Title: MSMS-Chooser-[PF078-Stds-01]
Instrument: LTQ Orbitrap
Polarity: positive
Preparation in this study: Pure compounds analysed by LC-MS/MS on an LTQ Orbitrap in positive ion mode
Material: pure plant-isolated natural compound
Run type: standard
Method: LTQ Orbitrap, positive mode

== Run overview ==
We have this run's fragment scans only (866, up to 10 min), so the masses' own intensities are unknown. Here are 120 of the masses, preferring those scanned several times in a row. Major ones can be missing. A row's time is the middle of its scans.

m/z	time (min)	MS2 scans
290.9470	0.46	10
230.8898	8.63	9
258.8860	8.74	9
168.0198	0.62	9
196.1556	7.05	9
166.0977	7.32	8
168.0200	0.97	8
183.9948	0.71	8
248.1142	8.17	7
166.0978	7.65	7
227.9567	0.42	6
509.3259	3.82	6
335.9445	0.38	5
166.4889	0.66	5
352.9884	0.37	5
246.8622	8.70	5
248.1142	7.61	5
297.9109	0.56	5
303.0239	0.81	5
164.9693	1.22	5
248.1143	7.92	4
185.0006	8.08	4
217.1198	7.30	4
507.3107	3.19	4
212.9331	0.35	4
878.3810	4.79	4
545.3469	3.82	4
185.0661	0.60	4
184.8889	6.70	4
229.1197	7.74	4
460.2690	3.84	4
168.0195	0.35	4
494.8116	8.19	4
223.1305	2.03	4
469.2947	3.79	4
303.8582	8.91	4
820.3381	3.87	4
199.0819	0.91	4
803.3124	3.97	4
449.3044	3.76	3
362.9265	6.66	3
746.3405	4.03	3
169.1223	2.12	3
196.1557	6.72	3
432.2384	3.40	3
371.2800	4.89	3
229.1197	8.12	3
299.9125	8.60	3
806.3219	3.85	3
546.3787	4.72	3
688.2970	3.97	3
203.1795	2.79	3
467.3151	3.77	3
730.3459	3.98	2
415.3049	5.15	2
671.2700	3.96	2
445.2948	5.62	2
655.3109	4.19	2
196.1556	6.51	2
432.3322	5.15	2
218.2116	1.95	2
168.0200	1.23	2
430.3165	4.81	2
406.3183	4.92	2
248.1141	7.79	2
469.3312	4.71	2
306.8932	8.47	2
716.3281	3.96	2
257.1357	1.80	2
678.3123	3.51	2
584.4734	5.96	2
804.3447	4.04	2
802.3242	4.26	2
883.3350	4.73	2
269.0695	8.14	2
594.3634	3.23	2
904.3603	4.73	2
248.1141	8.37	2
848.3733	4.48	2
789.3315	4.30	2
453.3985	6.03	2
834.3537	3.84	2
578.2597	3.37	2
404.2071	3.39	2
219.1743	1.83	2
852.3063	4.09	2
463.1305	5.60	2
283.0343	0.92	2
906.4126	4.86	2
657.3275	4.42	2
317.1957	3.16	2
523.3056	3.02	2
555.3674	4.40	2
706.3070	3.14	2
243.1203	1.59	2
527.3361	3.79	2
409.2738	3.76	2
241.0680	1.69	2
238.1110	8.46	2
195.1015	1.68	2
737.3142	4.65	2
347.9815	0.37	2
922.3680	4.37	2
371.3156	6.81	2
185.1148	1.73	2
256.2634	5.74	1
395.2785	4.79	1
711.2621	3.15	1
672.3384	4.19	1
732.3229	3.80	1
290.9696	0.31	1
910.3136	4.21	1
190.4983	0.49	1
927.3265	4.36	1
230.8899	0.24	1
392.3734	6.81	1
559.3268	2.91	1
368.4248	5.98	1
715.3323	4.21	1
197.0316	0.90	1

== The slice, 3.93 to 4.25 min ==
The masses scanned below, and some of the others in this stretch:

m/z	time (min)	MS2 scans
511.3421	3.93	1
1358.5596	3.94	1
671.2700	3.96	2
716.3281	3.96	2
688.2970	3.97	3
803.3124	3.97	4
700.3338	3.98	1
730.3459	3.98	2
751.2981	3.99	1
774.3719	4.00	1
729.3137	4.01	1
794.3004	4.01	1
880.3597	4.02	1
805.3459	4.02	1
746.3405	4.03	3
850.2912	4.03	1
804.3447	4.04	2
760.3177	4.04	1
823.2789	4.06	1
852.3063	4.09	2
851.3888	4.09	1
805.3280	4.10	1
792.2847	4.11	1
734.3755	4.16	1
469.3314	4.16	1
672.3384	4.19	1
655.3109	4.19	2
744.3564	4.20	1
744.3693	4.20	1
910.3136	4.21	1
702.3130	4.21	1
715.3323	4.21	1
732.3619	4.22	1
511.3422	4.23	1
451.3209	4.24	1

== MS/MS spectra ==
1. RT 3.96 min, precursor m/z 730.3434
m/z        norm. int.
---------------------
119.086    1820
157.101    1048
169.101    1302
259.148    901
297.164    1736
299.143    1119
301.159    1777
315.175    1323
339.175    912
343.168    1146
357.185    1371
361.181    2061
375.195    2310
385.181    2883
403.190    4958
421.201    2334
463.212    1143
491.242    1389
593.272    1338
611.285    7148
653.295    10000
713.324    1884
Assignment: Tentative composition C38H52NO13+. Confidence 0.59.
Fragment ions:
  m/z 119.086 C9H11+
  m/z 157.101 C12H13+
  m/z 169.101 C13H13+
  m/z 259.148 C20H19+
  m/z 297.164 C23H21+
  m/z 299.143 C22H19O+
  m/z 301.159 C22H21O+
  m/z 315.175 C23H23O+
  m/z 339.175 C25H23O+
  m/z 343.168 C24H23O2+
  m/z 357.185 C25H25O2+
  m/z 361.181 C24H25O3+
  m/z 375.195 C25H27O3+
  m/z 385.181 C26H25O3+
  m/z 403.190 C26H27O4+
  m/z 421.201 C26H29O5+
  m/z 463.212 C28H31O6+
  m/z 491.242 C30H35O6+
  m/z 593.272 C34H41O9+
  m/z 611.285 C34H43O10+
  m/z 653.295 C36H45O11+ (C2H7NO2 lost)

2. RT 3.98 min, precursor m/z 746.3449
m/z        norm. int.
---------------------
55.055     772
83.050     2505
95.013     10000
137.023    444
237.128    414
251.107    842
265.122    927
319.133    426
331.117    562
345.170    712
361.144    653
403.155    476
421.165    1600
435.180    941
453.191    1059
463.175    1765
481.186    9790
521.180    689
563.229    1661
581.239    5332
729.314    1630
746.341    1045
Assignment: C38H52NO14+; most likely C38H48O14 as [M+NH4]+. No structure assigned. Confidence 0.98.
Fragment ions:
  m/z 55.055 C4H7+
  m/z 83.050 C5H7O+
  m/z 95.013 C5H3O2+
  m/z 137.023 C7H5O3+
  m/z 237.128 C17H17O+
  m/z 251.107 C17H15O2+
  m/z 265.122 C18H17O2+
  m/z 319.133 C21H19O3+
  m/z 331.117 C18H19O6+
  m/z 345.170 C20H25O5+
  m/z 361.144 C23H21O4+
  m/z 403.155 C25H23O5+
  m/z 421.165 C25H25O6+
  m/z 435.180 C26H27O6+
  m/z 453.191 C26H29O7+
  m/z 463.175 C27H27O7+
  m/z 481.186 C27H29O8+
  m/z 581.239 C32H37O10+
  m/z 729.314 C38H49O14+ (NH3 lost)
  m/z 746.341 C38H52NO14+ (precursor)

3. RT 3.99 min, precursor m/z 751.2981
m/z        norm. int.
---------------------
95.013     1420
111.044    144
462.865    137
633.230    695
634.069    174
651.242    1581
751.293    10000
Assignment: Comes out with scan 2, and the two masses fit one molecule, C38H48O14, as [M+NH4]+ there and [M+Na]+ here. So this ion is probably C38H48NaO14+.
Fragment ions:
  m/z 95.013 C5H3O2+
  m/z 111.044 C6H7O2+
  m/z 751.293 C38H48NaO14+ (precursor)

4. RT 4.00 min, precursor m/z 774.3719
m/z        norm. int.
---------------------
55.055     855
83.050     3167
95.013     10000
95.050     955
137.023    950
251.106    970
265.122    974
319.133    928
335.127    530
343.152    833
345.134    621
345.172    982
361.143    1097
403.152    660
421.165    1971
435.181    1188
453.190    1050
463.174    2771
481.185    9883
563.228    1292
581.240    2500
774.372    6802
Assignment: Tentative composition C40H56NO14+. Confidence 0.61.
Fragment ions:
  m/z 55.055 C4H7+
  m/z 83.050 C5H7O+
  m/z 95.013 C5H3O2+
  m/z 95.050 C6H7O+
  m/z 137.023 C7H5O3+
  m/z 251.106 C17H15O2+
  m/z 265.122 C18H17O2+
  m/z 319.133 C21H19O3+
  m/z 335.127 C21H19O4+
  m/z 343.152 C20H23O5+
  m/z 345.134 C19H21O6+
  m/z 361.143 C23H21O4+
  m/z 403.152 C25H23O5+
  m/z 421.165 C25H25O6+
  m/z 435.181 C26H27O6+
  m/z 453.190 C26H29O7+
  m/z 463.174 C27H27O7+
  m/z 481.185 C27H29O8+
  m/z 581.240 C32H37O10+
  m/z 774.372 C40H56NO14+ (precursor)

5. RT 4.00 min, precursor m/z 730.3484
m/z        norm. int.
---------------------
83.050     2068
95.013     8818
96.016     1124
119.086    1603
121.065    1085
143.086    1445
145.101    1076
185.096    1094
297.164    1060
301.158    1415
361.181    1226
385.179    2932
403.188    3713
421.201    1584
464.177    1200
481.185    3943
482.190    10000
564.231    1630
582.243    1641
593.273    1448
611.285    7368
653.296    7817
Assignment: By mass alone: 145.101 C11H13+, 143.086 C11H11+, 119.086 C9H11+, 95.013 C5H3O2+, 83.050 C5H7O+.

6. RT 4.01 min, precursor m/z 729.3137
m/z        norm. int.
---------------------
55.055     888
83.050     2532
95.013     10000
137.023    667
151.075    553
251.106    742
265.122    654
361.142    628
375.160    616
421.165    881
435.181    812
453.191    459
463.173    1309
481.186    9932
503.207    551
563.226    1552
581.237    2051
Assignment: Appears at about the same time as scan 2, and together they fit one molecule, C38H48O14, as [M+NH4]+ there and [M+H]+ here. So this ion is probably C38H49O14+.
Fragment ions:
  m/z 55.055 C4H7+
  m/z 83.050 C5H7O+
  m/z 95.013 C5H3O2+
  m/z 137.023 C7H5O3+
  m/z 151.075 C9H11O2+
  m/z 251.106 C17H15O2+
  m/z 265.122 C18H17O2+
  m/z 361.142 C23H21O4+
  m/z 375.160 C24H23O4+
  m/z 421.165 C25H25O6+
  m/z 435.181 C26H27O6+
  m/z 453.191 C26H29O7+
  m/z 463.173 C27H27O7+
  m/z 481.186 C27H29O8+
  m/z 503.207 C30H31O7+
  m/z 563.226 C32H35O9+
  m/z 581.237 C32H37O10+

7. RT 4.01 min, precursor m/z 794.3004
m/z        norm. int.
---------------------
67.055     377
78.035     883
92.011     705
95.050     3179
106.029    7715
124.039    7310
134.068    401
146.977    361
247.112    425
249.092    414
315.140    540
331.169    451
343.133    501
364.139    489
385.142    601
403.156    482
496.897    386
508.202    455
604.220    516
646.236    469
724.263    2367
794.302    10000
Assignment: By mass alone: 95.050 C6H7O+, 78.035 C5H4N+.

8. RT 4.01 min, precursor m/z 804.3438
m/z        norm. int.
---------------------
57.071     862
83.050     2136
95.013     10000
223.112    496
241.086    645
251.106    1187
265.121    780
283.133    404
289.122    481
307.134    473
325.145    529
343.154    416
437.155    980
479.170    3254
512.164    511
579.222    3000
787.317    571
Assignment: By mass alone: 95.013 C5H3O2+, 83.050 C5H7O+, 57.071 C4H9+.

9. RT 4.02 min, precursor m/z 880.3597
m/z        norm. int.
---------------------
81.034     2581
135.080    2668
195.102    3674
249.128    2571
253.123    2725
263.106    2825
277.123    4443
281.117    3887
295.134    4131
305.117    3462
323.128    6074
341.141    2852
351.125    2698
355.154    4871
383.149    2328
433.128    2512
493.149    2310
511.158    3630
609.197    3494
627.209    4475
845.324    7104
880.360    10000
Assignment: Precursor loses H2O + NH3 to 845.324. By mass alone: 81.034 C5H5O+.

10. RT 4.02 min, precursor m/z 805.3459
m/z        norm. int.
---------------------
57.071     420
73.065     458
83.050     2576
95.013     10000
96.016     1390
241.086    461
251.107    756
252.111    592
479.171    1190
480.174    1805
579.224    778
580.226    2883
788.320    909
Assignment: By mass alone: 95.013 C5H3O2+, 83.050 C5H7O+.

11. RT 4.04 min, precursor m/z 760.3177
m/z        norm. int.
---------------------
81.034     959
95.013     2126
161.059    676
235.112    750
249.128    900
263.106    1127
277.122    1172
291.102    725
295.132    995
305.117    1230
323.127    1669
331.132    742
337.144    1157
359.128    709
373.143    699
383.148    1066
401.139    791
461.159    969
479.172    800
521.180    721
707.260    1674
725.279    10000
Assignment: Precursor loses H2O + NH3 to 725.279. By mass alone: 95.013 C5H3O2+, 81.034 C5H5O+.

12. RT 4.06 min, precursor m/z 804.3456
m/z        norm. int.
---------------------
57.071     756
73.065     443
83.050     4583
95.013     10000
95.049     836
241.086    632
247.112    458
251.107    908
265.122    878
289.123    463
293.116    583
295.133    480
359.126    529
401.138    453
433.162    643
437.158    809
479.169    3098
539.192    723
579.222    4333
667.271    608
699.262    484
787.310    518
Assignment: By mass alone: 95.049 C6H7O+, 95.013 C5H3O2+, 83.050 C5H7O+, 57.071 C4H9+.

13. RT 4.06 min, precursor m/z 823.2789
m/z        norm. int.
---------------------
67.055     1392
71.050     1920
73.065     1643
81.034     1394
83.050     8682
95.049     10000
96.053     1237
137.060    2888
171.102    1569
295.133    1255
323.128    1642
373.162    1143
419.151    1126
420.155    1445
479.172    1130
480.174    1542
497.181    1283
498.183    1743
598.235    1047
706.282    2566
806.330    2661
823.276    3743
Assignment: By mass alone: 95.049 C6H7O+, 83.050 C5H7O+, 81.034 C5H5O+, 73.065 C4H9O+, 71.050 C4H7O+, 67.055 C5H7+.

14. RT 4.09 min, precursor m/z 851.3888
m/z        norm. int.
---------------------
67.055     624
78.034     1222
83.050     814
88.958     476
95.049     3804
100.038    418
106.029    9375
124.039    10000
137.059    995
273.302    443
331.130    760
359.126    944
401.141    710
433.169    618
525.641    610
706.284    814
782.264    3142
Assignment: By mass alone: 83.050 C5H7O+, 78.034 C5H4N+, 67.055 C5H7+.

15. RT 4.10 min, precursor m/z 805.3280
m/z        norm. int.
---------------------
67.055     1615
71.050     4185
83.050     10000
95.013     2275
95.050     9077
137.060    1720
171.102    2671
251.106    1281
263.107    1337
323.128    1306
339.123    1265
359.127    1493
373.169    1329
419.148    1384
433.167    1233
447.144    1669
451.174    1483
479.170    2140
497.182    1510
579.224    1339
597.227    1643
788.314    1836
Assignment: By mass alone: 95.050 C6H7O+, 95.013 C5H3O2+, 83.050 C5H7O+, 71.050 C4H7O+, 67.055 C5H7+.

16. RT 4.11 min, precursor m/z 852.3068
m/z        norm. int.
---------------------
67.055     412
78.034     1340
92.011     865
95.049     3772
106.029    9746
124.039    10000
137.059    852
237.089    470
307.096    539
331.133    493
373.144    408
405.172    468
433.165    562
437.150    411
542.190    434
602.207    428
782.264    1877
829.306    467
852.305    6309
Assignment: By mass alone: 95.049 C6H7O+, 78.034 C5H4N+.

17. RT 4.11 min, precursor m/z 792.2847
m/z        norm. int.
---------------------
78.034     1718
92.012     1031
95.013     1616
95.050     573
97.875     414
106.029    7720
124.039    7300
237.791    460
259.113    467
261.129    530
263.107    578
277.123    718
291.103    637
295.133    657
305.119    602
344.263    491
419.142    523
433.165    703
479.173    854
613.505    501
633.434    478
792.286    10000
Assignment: By mass alone: 95.050 C6H7O+, 95.013 C5H3O2+, 78.034 C5H4N+.

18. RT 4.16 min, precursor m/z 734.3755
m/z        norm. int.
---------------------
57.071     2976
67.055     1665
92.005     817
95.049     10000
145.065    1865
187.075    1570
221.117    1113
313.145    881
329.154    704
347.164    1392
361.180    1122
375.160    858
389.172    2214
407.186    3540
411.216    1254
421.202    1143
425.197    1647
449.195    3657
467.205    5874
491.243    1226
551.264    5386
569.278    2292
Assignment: Tentative composition C38H56NO13+. Confidence 0.83.
Fragment ions:
  m/z 57.071 C4H9+
  m/z 67.055 C5H7+
  m/z 95.049 C6H7O+
  m/z 145.065 C10H9O+
  m/z 187.075 C12H11O2+
  m/z 221.117 C13H17O3+
  m/z 329.154 C23H21O2+
  m/z 347.164 C23H23O3+
  m/z 361.180 C24H25O3+
  m/z 375.160 C24H23O4+
  m/z 389.172 C25H25O4+
  m/z 407.186 C25H27O5+
  m/z 411.216 C25H31O5+
  m/z 421.202 C26H29O5+
  m/z 425.197 C25H29O6+
  m/z 467.205 C27H31O7+
  m/z 569.278 C35H39NO6+•

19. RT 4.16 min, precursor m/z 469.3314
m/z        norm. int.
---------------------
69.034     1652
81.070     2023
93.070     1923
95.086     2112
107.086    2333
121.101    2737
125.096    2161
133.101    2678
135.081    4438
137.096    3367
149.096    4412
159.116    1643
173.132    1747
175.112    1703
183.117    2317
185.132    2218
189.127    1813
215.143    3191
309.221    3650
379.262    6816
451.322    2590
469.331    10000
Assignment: The ion is C30H45O4+. Confidence 1.00.
Fragment ions:
  m/z 69.034 C4H5O+
  m/z 81.070 C6H9+
  m/z 93.070 C7H9+
  m/z 95.086 C7H11+
  m/z 107.086 C8H11+
  m/z 121.101 C9H13+
  m/z 125.096 C8H13O+
  m/z 133.101 C10H13+
  m/z 135.081 C9H11O+
  m/z 137.096 C9H13O+
  m/z 149.096 C10H13O+
  m/z 159.116 C12H15+
  m/z 173.132 C13H17+
  m/z 175.112 C12H15O+
  m/z 183.117 C14H15+
  m/z 185.132 C14H17+
  m/z 189.127 C13H17O+
  m/z 215.143 C15H19O+
  m/z 309.221 C22H29O+
  m/z 379.262 C26H35O2+ (C4H10O2 lost)
  m/z 451.322 C30H43O3+ (H2O lost)
  m/z 469.331 C30H45O4+ (precursor)

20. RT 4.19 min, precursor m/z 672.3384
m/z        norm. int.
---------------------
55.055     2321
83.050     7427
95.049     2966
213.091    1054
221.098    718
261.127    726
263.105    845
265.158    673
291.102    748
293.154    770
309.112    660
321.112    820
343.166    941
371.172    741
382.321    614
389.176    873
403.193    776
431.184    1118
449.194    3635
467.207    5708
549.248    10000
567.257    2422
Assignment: The ion is C36H50NO11+. This ion alone may not settle the call. Confidence 0.90.
Fragment ions:
  m/z 55.055 C4H7+
  m/z 83.050 C5H7O+
  m/z 95.049 C6H7O+
  m/z 213.091 C14H13O2+
  m/z 261.127 C19H17O+
  m/z 263.105 C18H15O2+
  m/z 265.158 C19H21O+
  m/z 291.102 C19H15O3+
  m/z 293.154 C20H21O2+
  m/z 309.112 C19H17O4+
  m/z 321.112 C20H17O4+
  m/z 389.176 C25H25O4+
  m/z 403.193 C26H27O4+
  m/z 449.194 C27H29O6+
  m/z 467.207 C27H31O7+
  m/z 567.257 C32H39O9+

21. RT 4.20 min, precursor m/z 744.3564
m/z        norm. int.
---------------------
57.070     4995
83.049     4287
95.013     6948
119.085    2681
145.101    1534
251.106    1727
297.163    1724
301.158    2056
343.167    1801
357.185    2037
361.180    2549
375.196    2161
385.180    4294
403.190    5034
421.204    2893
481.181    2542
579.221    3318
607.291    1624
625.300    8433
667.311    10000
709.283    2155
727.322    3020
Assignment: By mass alone: 145.101 C11H13+, 119.085 C9H11+, 95.013 C5H3O2+, 83.049 C5H7O+, 57.070 C4H9+.

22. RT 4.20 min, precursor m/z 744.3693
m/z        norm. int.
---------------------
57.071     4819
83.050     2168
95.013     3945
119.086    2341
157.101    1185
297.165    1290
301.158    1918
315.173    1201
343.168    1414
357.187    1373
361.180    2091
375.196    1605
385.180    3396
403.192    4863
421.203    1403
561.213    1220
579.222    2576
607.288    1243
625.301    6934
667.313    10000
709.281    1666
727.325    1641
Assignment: By mass alone: 157.101 C12H13+, 119.086 C9H11+, 95.013 C5H3O2+, 83.050 C5H7O+, 57.071 C4H9+.

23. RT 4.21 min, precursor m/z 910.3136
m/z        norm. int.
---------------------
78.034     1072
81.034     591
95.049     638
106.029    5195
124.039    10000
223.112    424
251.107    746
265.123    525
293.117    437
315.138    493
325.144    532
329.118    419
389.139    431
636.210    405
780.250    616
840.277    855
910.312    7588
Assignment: By mass alone: 81.034 C5H5O+, 78.034 C5H4N+.

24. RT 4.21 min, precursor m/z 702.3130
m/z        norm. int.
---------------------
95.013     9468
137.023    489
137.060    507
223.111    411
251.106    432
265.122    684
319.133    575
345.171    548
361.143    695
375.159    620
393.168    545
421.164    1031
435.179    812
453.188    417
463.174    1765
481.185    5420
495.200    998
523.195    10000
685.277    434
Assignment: Formula candidates: C36H48NO13+, score 0.17. By mass alone: 95.013 C5H3O2+.

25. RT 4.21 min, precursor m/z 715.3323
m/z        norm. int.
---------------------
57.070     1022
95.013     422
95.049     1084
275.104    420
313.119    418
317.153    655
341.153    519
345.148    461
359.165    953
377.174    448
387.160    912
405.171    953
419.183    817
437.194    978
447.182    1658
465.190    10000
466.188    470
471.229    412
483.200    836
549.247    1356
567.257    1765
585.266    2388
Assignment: Tentative composition C38H51O13+. Confidence 0.82.
Fragment ions:
  m/z 57.070 C4H9+
  m/z 95.013 C5H3O2+
  m/z 95.049 C6H7O+
  m/z 317.153 C22H21O2+
  m/z 341.153 C24H21O2+
  m/z 345.148 C23H21O3+
  m/z 359.165 C24H23O3+
  m/z 377.174 C24H25O4+
  m/z 387.160 C25H23O4+
  m/z 405.171 C25H25O5+
  m/z 419.183 C26H27O5+
  m/z 437.194 C26H29O6+
  m/z 447.182 C27H27O6+
  m/z 465.190 C27H29O7+
  m/z 483.200 C27H31O8+
  m/z 549.247 C32H37O8+
  m/z 567.257 C32H39O9+
  m/z 585.266 C32H41O10+

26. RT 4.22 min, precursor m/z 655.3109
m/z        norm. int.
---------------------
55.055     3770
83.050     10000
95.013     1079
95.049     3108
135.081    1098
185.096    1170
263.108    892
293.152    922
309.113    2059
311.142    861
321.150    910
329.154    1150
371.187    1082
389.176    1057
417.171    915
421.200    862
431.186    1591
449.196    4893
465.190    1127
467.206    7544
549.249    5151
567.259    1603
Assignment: C36H47O11+; most likely C36H46O11 as [M+H]+. No structure assigned. Confidence 0.95. Likely class: Prenol lipids.
Fragment ions:
  m/z 55.055 C4H7+
  m/z 83.050 C5H7O+
  m/z 95.013 C5H3O2+
  m/z 95.049 C6H7O+
  m/z 135.081 C9H11O+
  m/z 185.096 C13H13O+
  m/z 263.108 C18H15O2+
  m/z 293.152 C20H21O2+
  m/z 309.113 C19H17O4+
  m/z 311.142 C23H19O+
  m/z 321.150 C21H21O3+
  m/z 329.154 C23H21O2+
  m/z 371.187 C22H27O5+
  m/z 389.176 C25H25O4+
  m/z 417.171 C26H25O5+
  m/z 421.200 C26H29O5+
  m/z 431.186 C27H27O5+
  m/z 449.196 C27H29O6+
  m/z 465.190 C27H29O7+
  m/z 467.206 C27H31O7+
  m/z 549.249 C32H37O8+
  m/z 567.259 C32H39O9+ (C4H8O2 lost)

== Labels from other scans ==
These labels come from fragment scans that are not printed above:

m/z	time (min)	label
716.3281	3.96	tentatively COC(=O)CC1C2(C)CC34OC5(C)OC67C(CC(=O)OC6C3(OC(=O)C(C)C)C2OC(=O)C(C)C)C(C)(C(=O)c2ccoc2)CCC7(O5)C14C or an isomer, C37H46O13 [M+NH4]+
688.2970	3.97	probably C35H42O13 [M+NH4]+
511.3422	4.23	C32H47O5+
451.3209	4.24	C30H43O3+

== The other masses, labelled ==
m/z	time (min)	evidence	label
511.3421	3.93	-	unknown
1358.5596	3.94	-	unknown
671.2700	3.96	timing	probably [M+H]+ of the molecule that gives 688.2970 (C35H42O13)
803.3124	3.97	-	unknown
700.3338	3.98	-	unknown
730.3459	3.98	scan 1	tentatively C38H52NO13+
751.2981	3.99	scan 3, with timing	probably [M+Na]+ of the molecule that gives 746.3405 (C38H48O14)
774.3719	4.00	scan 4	tentatively C40H56NO14+
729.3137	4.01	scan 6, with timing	probably [M+H]+ of the molecule that gives 746.3405 (C38H48O14)
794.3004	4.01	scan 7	unknown
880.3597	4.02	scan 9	unknown
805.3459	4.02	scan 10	unknown
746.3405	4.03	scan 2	probably C38H48O14 [M+NH4]+
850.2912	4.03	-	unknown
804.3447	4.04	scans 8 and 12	unknown
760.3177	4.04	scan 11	unknown
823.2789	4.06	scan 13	unknown
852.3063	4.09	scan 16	unknown
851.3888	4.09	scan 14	unknown
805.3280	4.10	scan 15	unknown
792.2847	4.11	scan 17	unknown
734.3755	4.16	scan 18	tentatively C38H56NO13+
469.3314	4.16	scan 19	C30H45O4+
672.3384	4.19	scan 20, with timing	probably [M+NH4]+ of the molecule that gives 655.3109 (C36H46O11)
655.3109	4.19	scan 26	probably C36H46O11 [M+H]+
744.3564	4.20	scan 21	unknown
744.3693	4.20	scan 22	unknown
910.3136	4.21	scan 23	unknown
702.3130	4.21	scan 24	unknown
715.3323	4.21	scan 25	tentatively C38H51O13+
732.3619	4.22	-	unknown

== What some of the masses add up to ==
- At 3.97 min, 2 masses probably come from one molecule, C35H42O13: 688.2970 [M+NH4]+ and 671.2700 [M+H]+.
- At 4.03 min, 3 masses probably come from one molecule, C38H48O14: 746.3405 [M+NH4]+, 729.3137 [M+H]+ and 751.2981 [M+Na]+.
- At 4.19 min, 2 masses probably come from one molecule, C36H46O11: 655.3109 [M+H]+ and 672.3384 [M+NH4]+.